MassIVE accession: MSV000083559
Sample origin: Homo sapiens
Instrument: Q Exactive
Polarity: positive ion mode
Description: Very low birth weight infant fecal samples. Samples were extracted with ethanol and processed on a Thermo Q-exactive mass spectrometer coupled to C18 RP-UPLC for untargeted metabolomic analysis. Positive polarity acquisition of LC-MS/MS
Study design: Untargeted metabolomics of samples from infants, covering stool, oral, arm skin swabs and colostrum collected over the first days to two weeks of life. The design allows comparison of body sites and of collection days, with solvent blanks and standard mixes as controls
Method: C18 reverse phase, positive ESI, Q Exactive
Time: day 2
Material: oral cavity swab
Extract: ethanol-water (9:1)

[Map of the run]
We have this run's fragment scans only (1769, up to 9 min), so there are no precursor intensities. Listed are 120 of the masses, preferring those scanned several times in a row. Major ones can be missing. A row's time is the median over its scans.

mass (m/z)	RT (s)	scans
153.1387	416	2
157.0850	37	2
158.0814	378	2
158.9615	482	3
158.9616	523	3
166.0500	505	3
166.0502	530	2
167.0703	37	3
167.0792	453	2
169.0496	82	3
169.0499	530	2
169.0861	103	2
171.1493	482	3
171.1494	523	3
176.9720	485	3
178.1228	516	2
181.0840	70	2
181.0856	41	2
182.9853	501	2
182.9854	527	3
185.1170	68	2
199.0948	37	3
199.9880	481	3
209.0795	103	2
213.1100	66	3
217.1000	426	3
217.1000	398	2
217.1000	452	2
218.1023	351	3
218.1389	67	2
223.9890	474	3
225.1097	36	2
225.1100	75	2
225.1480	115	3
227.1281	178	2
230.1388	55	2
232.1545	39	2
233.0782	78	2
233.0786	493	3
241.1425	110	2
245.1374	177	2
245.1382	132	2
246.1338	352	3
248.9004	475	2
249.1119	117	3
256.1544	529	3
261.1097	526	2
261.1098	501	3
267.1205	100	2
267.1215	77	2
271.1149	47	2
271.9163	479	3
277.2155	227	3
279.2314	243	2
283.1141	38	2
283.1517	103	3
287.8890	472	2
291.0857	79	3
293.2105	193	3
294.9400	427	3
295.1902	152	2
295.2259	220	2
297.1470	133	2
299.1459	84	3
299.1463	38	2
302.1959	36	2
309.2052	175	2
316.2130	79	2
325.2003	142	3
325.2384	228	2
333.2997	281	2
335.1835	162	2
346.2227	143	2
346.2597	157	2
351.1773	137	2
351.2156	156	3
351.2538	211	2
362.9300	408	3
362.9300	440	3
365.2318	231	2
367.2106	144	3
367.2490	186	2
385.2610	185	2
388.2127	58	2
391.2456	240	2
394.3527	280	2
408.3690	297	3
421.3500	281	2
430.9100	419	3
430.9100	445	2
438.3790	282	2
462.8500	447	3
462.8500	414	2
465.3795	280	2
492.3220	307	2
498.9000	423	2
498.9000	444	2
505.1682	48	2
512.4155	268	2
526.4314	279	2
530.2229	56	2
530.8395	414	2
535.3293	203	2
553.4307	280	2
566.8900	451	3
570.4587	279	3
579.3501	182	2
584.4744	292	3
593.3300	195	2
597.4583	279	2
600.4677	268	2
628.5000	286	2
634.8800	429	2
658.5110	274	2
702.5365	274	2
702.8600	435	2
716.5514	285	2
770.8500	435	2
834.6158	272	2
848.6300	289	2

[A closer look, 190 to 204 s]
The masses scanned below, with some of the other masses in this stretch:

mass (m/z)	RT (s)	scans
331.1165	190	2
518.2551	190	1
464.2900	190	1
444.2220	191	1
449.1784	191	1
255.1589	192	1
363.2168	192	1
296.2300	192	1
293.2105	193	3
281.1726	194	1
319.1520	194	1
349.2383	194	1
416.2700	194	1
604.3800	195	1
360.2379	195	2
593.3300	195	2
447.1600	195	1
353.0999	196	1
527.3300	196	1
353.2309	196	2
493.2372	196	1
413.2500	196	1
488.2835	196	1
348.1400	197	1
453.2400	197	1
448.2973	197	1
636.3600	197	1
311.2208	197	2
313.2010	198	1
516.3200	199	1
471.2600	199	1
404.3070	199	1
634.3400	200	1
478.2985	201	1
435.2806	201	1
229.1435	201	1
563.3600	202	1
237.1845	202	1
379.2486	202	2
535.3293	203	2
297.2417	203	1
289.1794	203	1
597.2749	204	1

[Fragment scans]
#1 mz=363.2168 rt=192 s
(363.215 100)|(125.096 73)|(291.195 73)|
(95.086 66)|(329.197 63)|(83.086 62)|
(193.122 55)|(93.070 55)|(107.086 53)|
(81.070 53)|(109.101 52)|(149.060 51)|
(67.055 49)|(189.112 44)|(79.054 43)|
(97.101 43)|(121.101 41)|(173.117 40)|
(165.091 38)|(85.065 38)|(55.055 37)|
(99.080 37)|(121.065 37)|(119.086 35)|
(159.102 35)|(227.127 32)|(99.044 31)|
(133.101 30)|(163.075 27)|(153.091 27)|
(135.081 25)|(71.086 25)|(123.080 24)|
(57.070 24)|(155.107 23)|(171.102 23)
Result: The ion is C21H31O5+.
Peak assignments: 55.055 = C4H7+ | 57.070 = C4H9+ | 67.055 = C5H7+ | 71.086 = C5H11+ | 79.054 = C6H7+ | 81.070 = C6H9+ | 83.086 = C6H11+ | 85.065 = C5H9O+ | 93.070 = C7H9+ | 95.086 = C7H11+ | 97.101 = C7H13+ | 99.044 = C5H7O2+ | 99.080 = C6H11O+ | 107.086 = C8H11+ | 109.101 = C8H13+ | 119.086 = C9H11+ | 121.065 = C8H9O+ | 121.101 = C9H13+ | 123.080 = C8H11O+ | 125.096 = C8H13O+ | 133.101 = C10H13+ | 135.081 = C9H11O+ | 149.060 = C9H9O2+ | 153.091 = C9H13O2+ | 155.107 = C9H15O2+ | 159.102 = C8H15O3+ | 163.075 = C10H11O2+ | 165.091 = C10H13O2+ loss of C11H18O3 | 171.102 = C9H15O3+ loss of C12H16O2 | 173.117 = C9H17O3+ loss of C12H14O2 | 189.112 = C9H17O4+ loss of C12H14O | 193.122 = C12H17O2+ loss of C9H14O3 | 227.127 = C12H19O4+ loss of C9H12O | 291.195 = C18H27O3+ loss of C3H4O2 | 363.215 = C21H31O5+ (precursor)

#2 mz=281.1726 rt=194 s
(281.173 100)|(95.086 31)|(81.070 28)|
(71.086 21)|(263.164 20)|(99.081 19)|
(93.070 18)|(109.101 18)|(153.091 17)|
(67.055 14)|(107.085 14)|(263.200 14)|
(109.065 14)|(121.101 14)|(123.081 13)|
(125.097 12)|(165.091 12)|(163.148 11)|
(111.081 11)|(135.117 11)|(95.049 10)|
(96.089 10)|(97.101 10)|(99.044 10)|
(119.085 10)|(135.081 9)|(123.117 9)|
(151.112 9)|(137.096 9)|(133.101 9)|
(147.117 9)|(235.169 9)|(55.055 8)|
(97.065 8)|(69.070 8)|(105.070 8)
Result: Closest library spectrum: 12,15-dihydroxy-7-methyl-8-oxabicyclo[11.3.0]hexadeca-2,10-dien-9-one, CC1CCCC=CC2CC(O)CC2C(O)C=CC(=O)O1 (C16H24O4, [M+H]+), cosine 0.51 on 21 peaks; too weak to name it. Ranked ion formulas (unconfirmed): C10H26N4O3P+, score 0.16. Low-mass fragments fit 147.117 C11H15+, 123.117 C9H15+, 109.101 C8H13+, 97.101 C7H13+, 95.086 C7H11+, 81.070 C6H9+, 71.086 C5H11+, 69.070 C5H9+, 67.055 C5H7+, 55.055 C4H7+.

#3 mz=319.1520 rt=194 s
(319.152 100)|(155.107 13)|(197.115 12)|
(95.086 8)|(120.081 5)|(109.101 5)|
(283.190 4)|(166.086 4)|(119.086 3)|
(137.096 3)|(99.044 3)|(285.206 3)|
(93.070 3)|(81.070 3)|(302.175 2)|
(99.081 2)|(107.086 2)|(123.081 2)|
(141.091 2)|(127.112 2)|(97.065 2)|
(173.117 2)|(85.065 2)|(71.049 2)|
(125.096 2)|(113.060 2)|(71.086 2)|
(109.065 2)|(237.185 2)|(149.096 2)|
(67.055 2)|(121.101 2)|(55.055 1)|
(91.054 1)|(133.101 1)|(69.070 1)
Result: Low-mass fragments fit 133.101 C10H13+, 121.101 C9H13+, 120.081 C8H10N+, 119.086 C9H11+, 109.101 C8H13+, 107.086 C8H11+, 95.086 C7H11+, 93.070 C7H9+, 91.054 C7H7+, 81.070 C6H9+, 71.086 C5H11+, 69.070 C5H9+, 67.055 C5H7+, 55.055 C4H7+.

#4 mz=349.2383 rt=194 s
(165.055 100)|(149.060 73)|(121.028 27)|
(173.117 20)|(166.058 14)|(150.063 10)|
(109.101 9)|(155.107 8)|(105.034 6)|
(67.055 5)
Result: Ion C21H33O4+, likely [M+H]+ of C21H32O4; structure open.
Peak assignments: 67.055 = C5H7+ | 105.034 = C7H5O+ | 109.101 = C8H13+ | 121.028 = C7H5O2+ | 149.060 = C9H9O2+ | 155.107 = C9H15O2+ loss of C12H18O2 | 165.055 = C9H9O3+ loss of C12H24O | 173.117 = C9H17O3+ loss of C12H16O

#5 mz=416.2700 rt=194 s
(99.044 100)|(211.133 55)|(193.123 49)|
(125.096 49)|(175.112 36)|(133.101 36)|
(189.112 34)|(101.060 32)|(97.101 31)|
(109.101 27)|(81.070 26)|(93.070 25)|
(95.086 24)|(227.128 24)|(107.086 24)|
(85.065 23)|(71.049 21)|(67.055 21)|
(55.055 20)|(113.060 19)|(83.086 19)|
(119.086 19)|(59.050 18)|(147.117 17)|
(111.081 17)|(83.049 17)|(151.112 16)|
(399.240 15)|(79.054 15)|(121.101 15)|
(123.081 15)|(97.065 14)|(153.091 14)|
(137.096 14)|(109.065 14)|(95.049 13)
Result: Low-mass fragments fit 147.117 C11H15+, 133.101 C10H13+, 121.101 C9H13+, 119.086 C9H11+, 109.101 C8H13+, 107.086 C8H11+, 97.101 C7H13+, 95.086 C7H11+, 93.070 C7H9+, 83.086 C6H11+, 81.070 C6H9+, 79.054 C6H7+, 67.055 C5H7+, 59.050 C3H7O+, 55.055 C4H7+.

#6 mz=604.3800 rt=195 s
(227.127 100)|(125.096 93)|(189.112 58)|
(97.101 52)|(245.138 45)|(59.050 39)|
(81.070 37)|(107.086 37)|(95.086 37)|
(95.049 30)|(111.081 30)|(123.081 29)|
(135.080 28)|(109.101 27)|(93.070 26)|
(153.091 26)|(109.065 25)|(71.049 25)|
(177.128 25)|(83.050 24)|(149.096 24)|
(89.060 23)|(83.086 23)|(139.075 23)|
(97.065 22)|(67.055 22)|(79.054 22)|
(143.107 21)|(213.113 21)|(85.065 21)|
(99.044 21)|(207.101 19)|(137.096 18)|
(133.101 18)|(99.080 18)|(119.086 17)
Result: [M+NH4]+ of C34H50O8; best candidate, uncertain: Cc1cc(CCC(=O)OCCOCCOCCOC(=O)CCc2cc(C)c(O)c(C(C)(C)C)c2)cc(C(C)(C)C)c1O. A better scan would help confirm this.
Structure candidates for C34H50O8 [M+NH4]+, most likely first: Cc1cc(CCC(=O)OCCOCCOCCOC(=O)CCc2cc(C)c(O)c(C(C)(C)C)c2)cc(C(C)(C)C)c1O, p=55% | not listed, p=45%
Peak assignments: 59.050 = C3H7O+ | 67.055 = C5H7+ | 71.049 = C4H7O+ | 79.054 = C6H7+ | 81.070 = C6H9+ | 83.050 = C5H7O+ | 83.086 = C6H11+ | 85.065 = C5H9O+ | 93.070 = C7H9+ | 95.049 = C6H7O+ | 95.086 = C7H11+ | 97.065 = C6H9O+ | 97.101 = C7H13+ | 99.044 = C5H7O2+ | 99.080 = C6H11O+ | 107.086 = C8H11+ | 109.065 = C7H9O+ | 109.101 = C8H13+ | 111.081 = C7H11O+ | 119.086 = C9H11+ | 123.081 = C8H11O+ | 125.096 = C8H13O+ | 133.101 = C10H13+ | 135.080 = C9H11O+ | 137.096 = C9H13O+ | 139.075 = C8H11O2+ | 143.107 = C8H15O2+ | 149.096 = C10H13O+ | 153.091 = C9H13O2+ | 177.128 = C12H17O+ | 189.112 = C9H17O4+ | 207.101 = C12H15O3+ | 213.113 = C11H17O4+ | 227.127 = C12H19O4+ | 245.138 = C12H21O5+

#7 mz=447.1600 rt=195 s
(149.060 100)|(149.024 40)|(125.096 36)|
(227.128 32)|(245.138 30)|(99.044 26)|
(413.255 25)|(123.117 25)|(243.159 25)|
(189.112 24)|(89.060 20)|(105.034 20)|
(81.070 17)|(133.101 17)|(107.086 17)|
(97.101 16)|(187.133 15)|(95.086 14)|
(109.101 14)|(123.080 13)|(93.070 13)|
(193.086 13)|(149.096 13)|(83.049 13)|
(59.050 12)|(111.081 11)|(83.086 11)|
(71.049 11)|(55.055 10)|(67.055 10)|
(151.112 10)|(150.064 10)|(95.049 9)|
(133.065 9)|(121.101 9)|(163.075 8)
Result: Ranked ion formulas (unconfirmed): C18H27N2O11+, score 0.21. Low-mass fragments fit 133.101 C10H13+, 123.117 C9H15+, 121.101 C9H13+, 109.101 C8H13+, 107.086 C8H11+, 97.101 C7H13+, 95.086 C7H11+, 93.070 C7H9+, 89.060 C4H9O2+, 83.086 C6H11+, 81.070 C6H9+, 67.055 C5H7+, 59.050 C3H7O+, 55.055 C4H7+.

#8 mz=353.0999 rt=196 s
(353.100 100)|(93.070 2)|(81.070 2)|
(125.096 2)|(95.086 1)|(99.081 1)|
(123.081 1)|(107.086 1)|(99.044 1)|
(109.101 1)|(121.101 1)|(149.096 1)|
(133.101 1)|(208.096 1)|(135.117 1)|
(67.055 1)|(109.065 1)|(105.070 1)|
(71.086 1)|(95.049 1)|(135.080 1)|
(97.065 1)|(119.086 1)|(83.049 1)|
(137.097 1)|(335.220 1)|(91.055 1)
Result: Ion formula probably C18H18NaO6+.
Peak assignments: 67.055 = C5H7+ | 71.086 = C5H11+ | 81.070 = C6H9+ | 83.049 = C5H7O+ | 91.055 = C7H7+ | 93.070 = C7H9+ | 95.049 = C6H7O+ | 95.086 = C7H11+ | 97.065 = C6H9O+ | 99.044 = C5H7O2+ | 99.081 = C6H11O+ | 105.070 = C8H9+ | 107.086 = C8H11+ | 109.065 = C7H9O+ | 109.101 = C8H13+ | 119.086 = C9H11+ | 121.101 = C9H13+ | 123.081 = C8H11O+ | 125.096 = C8H13O+ | 133.101 = C10H13+ | 135.080 = C9H11O+ | 135.117 = C10H15+ | 137.097 = C9H13O+ | 149.096 = C10H13O+ | 353.100 = C18H18NaO6+ (precursor)

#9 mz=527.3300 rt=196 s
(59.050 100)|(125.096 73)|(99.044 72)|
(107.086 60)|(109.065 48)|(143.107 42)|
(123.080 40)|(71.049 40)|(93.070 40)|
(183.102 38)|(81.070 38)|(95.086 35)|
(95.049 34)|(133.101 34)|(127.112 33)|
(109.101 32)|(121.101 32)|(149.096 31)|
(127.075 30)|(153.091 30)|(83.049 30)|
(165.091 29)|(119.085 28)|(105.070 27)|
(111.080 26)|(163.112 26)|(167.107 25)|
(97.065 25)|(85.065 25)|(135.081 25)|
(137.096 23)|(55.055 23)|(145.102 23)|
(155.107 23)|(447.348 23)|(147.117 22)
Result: Ranked ion formulas (unconfirmed): C31H47N2O3S+, score 0.08. Low-mass fragments fit 147.117 C11H15+, 145.102 C11H13+, 133.101 C10H13+, 121.101 C9H13+, 119.085 C9H11+, 109.101 C8H13+, 107.086 C8H11+, 105.070 C8H9+, 95.086 C7H11+, 93.070 C7H9+, 81.070 C6H9+, 59.050 C3H7O+, 55.055 C4H7+.

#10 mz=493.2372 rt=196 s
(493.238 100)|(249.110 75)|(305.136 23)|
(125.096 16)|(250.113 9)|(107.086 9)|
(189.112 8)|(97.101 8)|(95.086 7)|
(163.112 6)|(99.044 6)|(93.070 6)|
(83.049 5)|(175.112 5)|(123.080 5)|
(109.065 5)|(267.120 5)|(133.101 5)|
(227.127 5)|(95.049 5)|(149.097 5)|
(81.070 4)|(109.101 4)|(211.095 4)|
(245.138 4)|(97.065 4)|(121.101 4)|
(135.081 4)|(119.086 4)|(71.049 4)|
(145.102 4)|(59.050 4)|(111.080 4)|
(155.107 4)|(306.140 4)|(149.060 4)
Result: Ion C24H38NaO9+, likely [M+Na]+ of C24H38O9; structure open.
Peak assignments: 59.050 = C3H7O+ | 71.049 = C4H7O+ | 81.070 = C6H9+ | 83.049 = C5H7O+ | 93.070 = C7H9+ | 95.049 = C6H7O+ | 95.086 = C7H11+ | 97.065 = C6H9O+ | 97.101 = C7H13+ | 99.044 = C5H7O2+ | 107.086 = C8H11+ | 109.065 = C7H9O+ | 109.101 = C8H13+ | 111.080 = C7H11O+ | 119.086 = C9H11+ | 121.101 = C9H13+ | 123.080 = C8H11O+ | 125.096 = C8H13O+ | 133.101 = C10H13+ | 135.081 = C9H11O+ | 145.102 = C11H13+ | 149.060 = C9H9O2+ | 149.097 = C10H13O+ | 155.107 = C9H15O2+ | 163.112 = C11H15O+ | 175.112 = C12H15O+ | 189.112 = C9H17O4+ | 211.095 = C9H16NaO4+ | 249.110 = C12H18NaO4+ | 267.120 = C12H20NaO5+ | 305.136 = C15H22NaO5+ loss of C9H16O4 | 493.238 = C24H38NaO9+ (precursor)

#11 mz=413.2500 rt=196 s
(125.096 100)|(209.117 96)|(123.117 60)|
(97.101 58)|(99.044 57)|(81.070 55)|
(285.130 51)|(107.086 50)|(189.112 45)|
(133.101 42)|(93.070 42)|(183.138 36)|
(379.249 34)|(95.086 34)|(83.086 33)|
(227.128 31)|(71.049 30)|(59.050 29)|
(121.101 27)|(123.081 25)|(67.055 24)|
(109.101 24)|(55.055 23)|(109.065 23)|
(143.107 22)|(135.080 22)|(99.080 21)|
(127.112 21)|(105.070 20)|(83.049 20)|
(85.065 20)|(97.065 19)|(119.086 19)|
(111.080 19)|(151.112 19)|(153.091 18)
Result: Low-mass fragments fit 133.101 C10H13+, 123.117 C9H15+, 121.101 C9H13+, 119.086 C9H11+, 109.101 C8H13+, 107.086 C8H11+, 105.070 C8H9+, 97.101 C7H13+, 95.086 C7H11+, 93.070 C7H9+, 83.086 C6H11+, 81.070 C6H9+, 67.055 C5H7+, 59.050 C3H7O+, 55.055 C4H7+.

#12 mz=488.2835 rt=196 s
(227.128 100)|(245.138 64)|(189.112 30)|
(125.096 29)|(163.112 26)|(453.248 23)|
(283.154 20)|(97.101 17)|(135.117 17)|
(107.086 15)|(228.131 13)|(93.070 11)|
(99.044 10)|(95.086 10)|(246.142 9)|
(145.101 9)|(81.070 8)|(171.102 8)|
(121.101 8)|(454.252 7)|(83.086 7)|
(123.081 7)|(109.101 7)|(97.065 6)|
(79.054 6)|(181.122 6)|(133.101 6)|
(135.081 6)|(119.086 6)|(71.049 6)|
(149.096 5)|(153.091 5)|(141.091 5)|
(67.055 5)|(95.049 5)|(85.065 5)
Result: Appears at about the same time as scan 10, and together they fit one molecule, C24H38O9, as [M+Na]+ there and [M+NH4]+ here. From this scan alone: Ranked ion formulas (unconfirmed): C24H42NO9+, score 0.21. Precursor loses H2O + NH3 to 453.248. Low-mass fragments fit 145.101 C11H13+, 135.117 C10H15+, 133.101 C10H13+, 121.101 C9H13+, 119.086 C9H11+, 109.101 C8H13+, 107.086 C8H11+, 97.101 C7H13+, 95.086 C7H11+, 93.070 C7H9+, 83.086 C6H11+, 81.070 C6H9+, 79.054 C6H7+, 67.055 C5H7+.

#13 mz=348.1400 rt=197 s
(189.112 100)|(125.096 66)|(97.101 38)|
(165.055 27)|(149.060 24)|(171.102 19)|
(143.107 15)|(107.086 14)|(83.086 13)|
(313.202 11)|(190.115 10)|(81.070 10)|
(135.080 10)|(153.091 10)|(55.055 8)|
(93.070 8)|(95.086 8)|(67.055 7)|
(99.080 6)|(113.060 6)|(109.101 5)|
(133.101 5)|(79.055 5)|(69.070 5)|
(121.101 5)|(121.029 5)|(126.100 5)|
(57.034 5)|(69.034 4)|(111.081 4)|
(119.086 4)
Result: Low-mass fragments fit 133.101 C10H13+, 121.101 C9H13+, 109.101 C8H13+, 107.086 C8H11+, 97.101 C7H13+, 95.086 C7H11+, 93.070 C7H9+, 83.086 C6H11+, 81.070 C6H9+, 79.055 C6H7+, 69.070 C5H9+, 67.055 C5H7+, 55.055 C4H7+.

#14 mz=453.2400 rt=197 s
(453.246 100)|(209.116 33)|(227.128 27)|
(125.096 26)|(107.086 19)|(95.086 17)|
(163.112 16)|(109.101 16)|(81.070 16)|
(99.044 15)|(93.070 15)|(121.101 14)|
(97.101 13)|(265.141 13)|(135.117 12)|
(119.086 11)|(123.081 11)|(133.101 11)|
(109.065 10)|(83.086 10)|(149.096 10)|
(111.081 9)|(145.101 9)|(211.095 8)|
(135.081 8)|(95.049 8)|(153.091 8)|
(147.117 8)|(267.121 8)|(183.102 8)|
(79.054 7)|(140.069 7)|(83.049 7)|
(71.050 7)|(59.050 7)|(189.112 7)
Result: Low-mass fragments fit 147.117 C11H15+, 145.101 C11H13+, 135.117 C10H15+, 133.101 C10H13+, 121.101 C9H13+, 119.086 C9H11+, 109.101 C8H13+, 107.086 C8H11+, 97.101 C7H13+, 95.086 C7H11+, 93.070 C7H9+, 83.086 C6H11+, 81.070 C6H9+, 79.054 C6H7+, 59.050 C3H7O+.

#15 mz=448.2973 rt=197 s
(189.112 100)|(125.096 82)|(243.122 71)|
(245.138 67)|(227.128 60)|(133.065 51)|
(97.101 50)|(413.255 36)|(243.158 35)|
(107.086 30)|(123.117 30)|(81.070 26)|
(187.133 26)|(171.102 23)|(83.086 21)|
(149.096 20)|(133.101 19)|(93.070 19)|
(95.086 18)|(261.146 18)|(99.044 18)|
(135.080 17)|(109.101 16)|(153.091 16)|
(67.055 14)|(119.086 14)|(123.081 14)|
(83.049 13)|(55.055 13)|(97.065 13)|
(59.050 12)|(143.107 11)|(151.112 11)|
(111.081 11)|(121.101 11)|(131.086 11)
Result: Low-mass fragments fit 133.101 C10H13+, 131.086 C10H11+, 123.117 C9H15+, 121.101 C9H13+, 119.086 C9H11+, 109.101 C8H13+, 107.086 C8H11+, 97.101 C7H13+, 95.086 C7H11+, 93.070 C7H9+, 83.086 C6H11+, 81.070 C6H9+, 67.055 C5H7+, 59.050 C3H7O+, 55.055 C4H7+.

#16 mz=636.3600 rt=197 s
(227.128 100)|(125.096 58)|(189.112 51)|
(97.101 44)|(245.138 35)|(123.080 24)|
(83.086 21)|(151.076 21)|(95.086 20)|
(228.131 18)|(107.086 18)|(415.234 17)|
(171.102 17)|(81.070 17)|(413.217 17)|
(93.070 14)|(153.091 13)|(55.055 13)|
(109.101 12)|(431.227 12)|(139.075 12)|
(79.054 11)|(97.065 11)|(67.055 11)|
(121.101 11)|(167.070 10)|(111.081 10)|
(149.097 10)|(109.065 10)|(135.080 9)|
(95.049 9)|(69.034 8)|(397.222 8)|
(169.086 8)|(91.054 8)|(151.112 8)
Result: Ion formula probably C30H54NO13+.
Peak assignments: 55.055 = C4H7+ | 67.055 = C5H7+ | 69.034 = C4H5O+ | 79.054 = C6H7+ | 81.070 = C6H9+ | 83.086 = C6H11+ | 91.054 = C7H7+ | 93.070 = C7H9+ | 95.049 = C6H7O+ | 95.086 = C7H11+ | 97.065 = C6H9O+ | 97.101 = C7H13+ | 107.086 = C8H11+ | 109.065 = C7H9O+ | 109.101 = C8H13+ | 111.081 = C7H11O+ | 121.101 = C9H13+ | 123.080 = C8H11O+ | 125.096 = C8H13O+ | 135.080 = C9H11O+ | 139.075 = C8H11O2+ | 149.097 = C10H13O+ | 151.076 = C9H11O2+ | 151.112 = C10H15O+ | 153.091 = C9H13O2+ | 167.070 = C9H11O3+ | 169.086 = C9H13O3+ | 171.102 = C9H15O3+ | 189.112 = C9H17O4+ | 227.128 = C12H19O4+ | 245.138 = C12H21O5+ | 397.222 = C21H33O7+ | 413.217 = C21H33O8+ | 415.234 = C21H35O8+ | 431.227 = C21H35O9+

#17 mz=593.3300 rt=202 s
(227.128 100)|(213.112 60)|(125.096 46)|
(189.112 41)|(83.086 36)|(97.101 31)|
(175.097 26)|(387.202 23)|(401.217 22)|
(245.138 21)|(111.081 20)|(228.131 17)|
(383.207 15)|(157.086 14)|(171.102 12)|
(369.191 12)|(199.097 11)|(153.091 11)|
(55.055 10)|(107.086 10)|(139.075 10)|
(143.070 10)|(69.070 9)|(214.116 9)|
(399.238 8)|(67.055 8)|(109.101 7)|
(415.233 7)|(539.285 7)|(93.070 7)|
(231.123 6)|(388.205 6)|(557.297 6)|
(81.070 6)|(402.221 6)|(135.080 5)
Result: Ranked ion formulas (unconfirmed): C32H49O10+, score 0.14. Low-mass fragments fit 109.101 C8H13+, 107.086 C8H11+, 97.101 C7H13+, 93.070 C7H9+, 83.086 C6H11+, 81.070 C6H9+, 69.070 C5H9+, 67.055 C5H7+, 55.055 C4H7+.

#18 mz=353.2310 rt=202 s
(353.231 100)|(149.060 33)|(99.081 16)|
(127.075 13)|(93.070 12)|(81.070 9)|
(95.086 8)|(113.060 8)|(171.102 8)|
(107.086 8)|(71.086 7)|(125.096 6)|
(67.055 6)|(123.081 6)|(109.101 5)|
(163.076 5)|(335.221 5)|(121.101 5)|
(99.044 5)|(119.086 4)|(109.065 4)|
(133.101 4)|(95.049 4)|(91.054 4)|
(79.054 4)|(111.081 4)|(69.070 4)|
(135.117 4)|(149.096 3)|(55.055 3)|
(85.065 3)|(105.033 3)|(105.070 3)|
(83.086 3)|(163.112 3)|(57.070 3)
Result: Ion formula probably C18H34NaO5+.
Peak assignments: 55.055 = C4H7+ | 57.070 = C4H9+ | 67.055 = C5H7+ | 69.070 = C5H9+ | 71.086 = C5H11+ | 79.054 = C6H7+ | 81.070 = C6H9+ | 83.086 = C6H11+ | 85.065 = C5H9O+ | 91.054 = C7H7+ | 93.070 = C7H9+ | 95.049 = C6H7O+ | 95.086 = C7H11+ | 99.044 = C5H7O2+ | 99.081 = C6H11O+ | 105.033 = C7H5O+ | 105.070 = C8H9+ | 107.086 = C8H11+ | 109.065 = C7H9O+ | 109.101 = C8H13+ | 111.081 = C7H11O+ | 113.060 = C6H9O2+ | 119.086 = C9H11+ | 121.101 = C9H13+ | 123.081 = C8H11O+ | 125.096 = C8H13O+ | 127.075 = C7H11O2+ | 133.101 = C10H13+ | 135.117 = C10H15+ | 149.060 = C9H9O2+ | 149.096 = C10H13O+ | 163.076 = C10H11O2+ | 163.112 = C11H15O+ | 171.102 = C9H15O3+ loss of C9H19NaO2 | 335.221 = C18H32NaO4+ loss of H2O | 353.231 = C18H34NaO5+ (precursor)

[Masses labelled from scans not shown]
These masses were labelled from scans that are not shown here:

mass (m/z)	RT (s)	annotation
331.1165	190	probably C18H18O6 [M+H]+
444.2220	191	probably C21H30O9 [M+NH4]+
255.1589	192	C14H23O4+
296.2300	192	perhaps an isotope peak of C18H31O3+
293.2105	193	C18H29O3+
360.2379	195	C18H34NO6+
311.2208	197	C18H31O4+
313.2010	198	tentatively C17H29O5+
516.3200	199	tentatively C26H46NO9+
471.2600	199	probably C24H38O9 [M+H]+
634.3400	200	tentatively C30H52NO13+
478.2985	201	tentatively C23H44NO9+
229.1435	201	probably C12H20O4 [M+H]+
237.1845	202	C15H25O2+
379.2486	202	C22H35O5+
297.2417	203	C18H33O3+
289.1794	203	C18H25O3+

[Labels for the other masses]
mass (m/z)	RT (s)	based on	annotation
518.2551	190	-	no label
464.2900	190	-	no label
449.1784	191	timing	probably [M+Na]+ of the molecule that gives 444.2220 (C21H30O9)
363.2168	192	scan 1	C21H31O5+
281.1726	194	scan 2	no label
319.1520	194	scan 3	no label
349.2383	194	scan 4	probably C21H32O4 [M+H]+
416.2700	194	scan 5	no label
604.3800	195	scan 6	tentatively Cc1cc(CCC(=O)OCCOCCOCCOC(=O)CCc2cc(C)c(O)c(C(C)(C)C)c2)cc(C(C)(C)C)c1O, C34H50O8 [M+NH4]+, usually a lab contaminant
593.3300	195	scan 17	no label
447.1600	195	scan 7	no label
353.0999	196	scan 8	tentatively C18H18NaO6+
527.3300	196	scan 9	no label
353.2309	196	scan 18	tentatively C18H34NaO5+
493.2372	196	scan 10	probably C24H38O9 [M+Na]+
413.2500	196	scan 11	no label
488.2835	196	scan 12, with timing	probably [M+NH4]+ of the molecule that gives 493.2372 (C24H38O9)
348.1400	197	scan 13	no label
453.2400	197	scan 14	no label
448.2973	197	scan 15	no label
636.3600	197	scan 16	tentatively C30H54NO13+
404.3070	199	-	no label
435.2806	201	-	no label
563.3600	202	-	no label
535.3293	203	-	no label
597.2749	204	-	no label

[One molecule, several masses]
- At 191 s, 2 masses probably come from one molecule, C21H30O9: 444.2220 [M+NH4]+ and 449.1784 [M+Na]+.
- At 196 s, 2 masses probably come from one molecule, C24H38O9: 493.2372 [M+Na]+ and 488.2835 [M+NH4]+.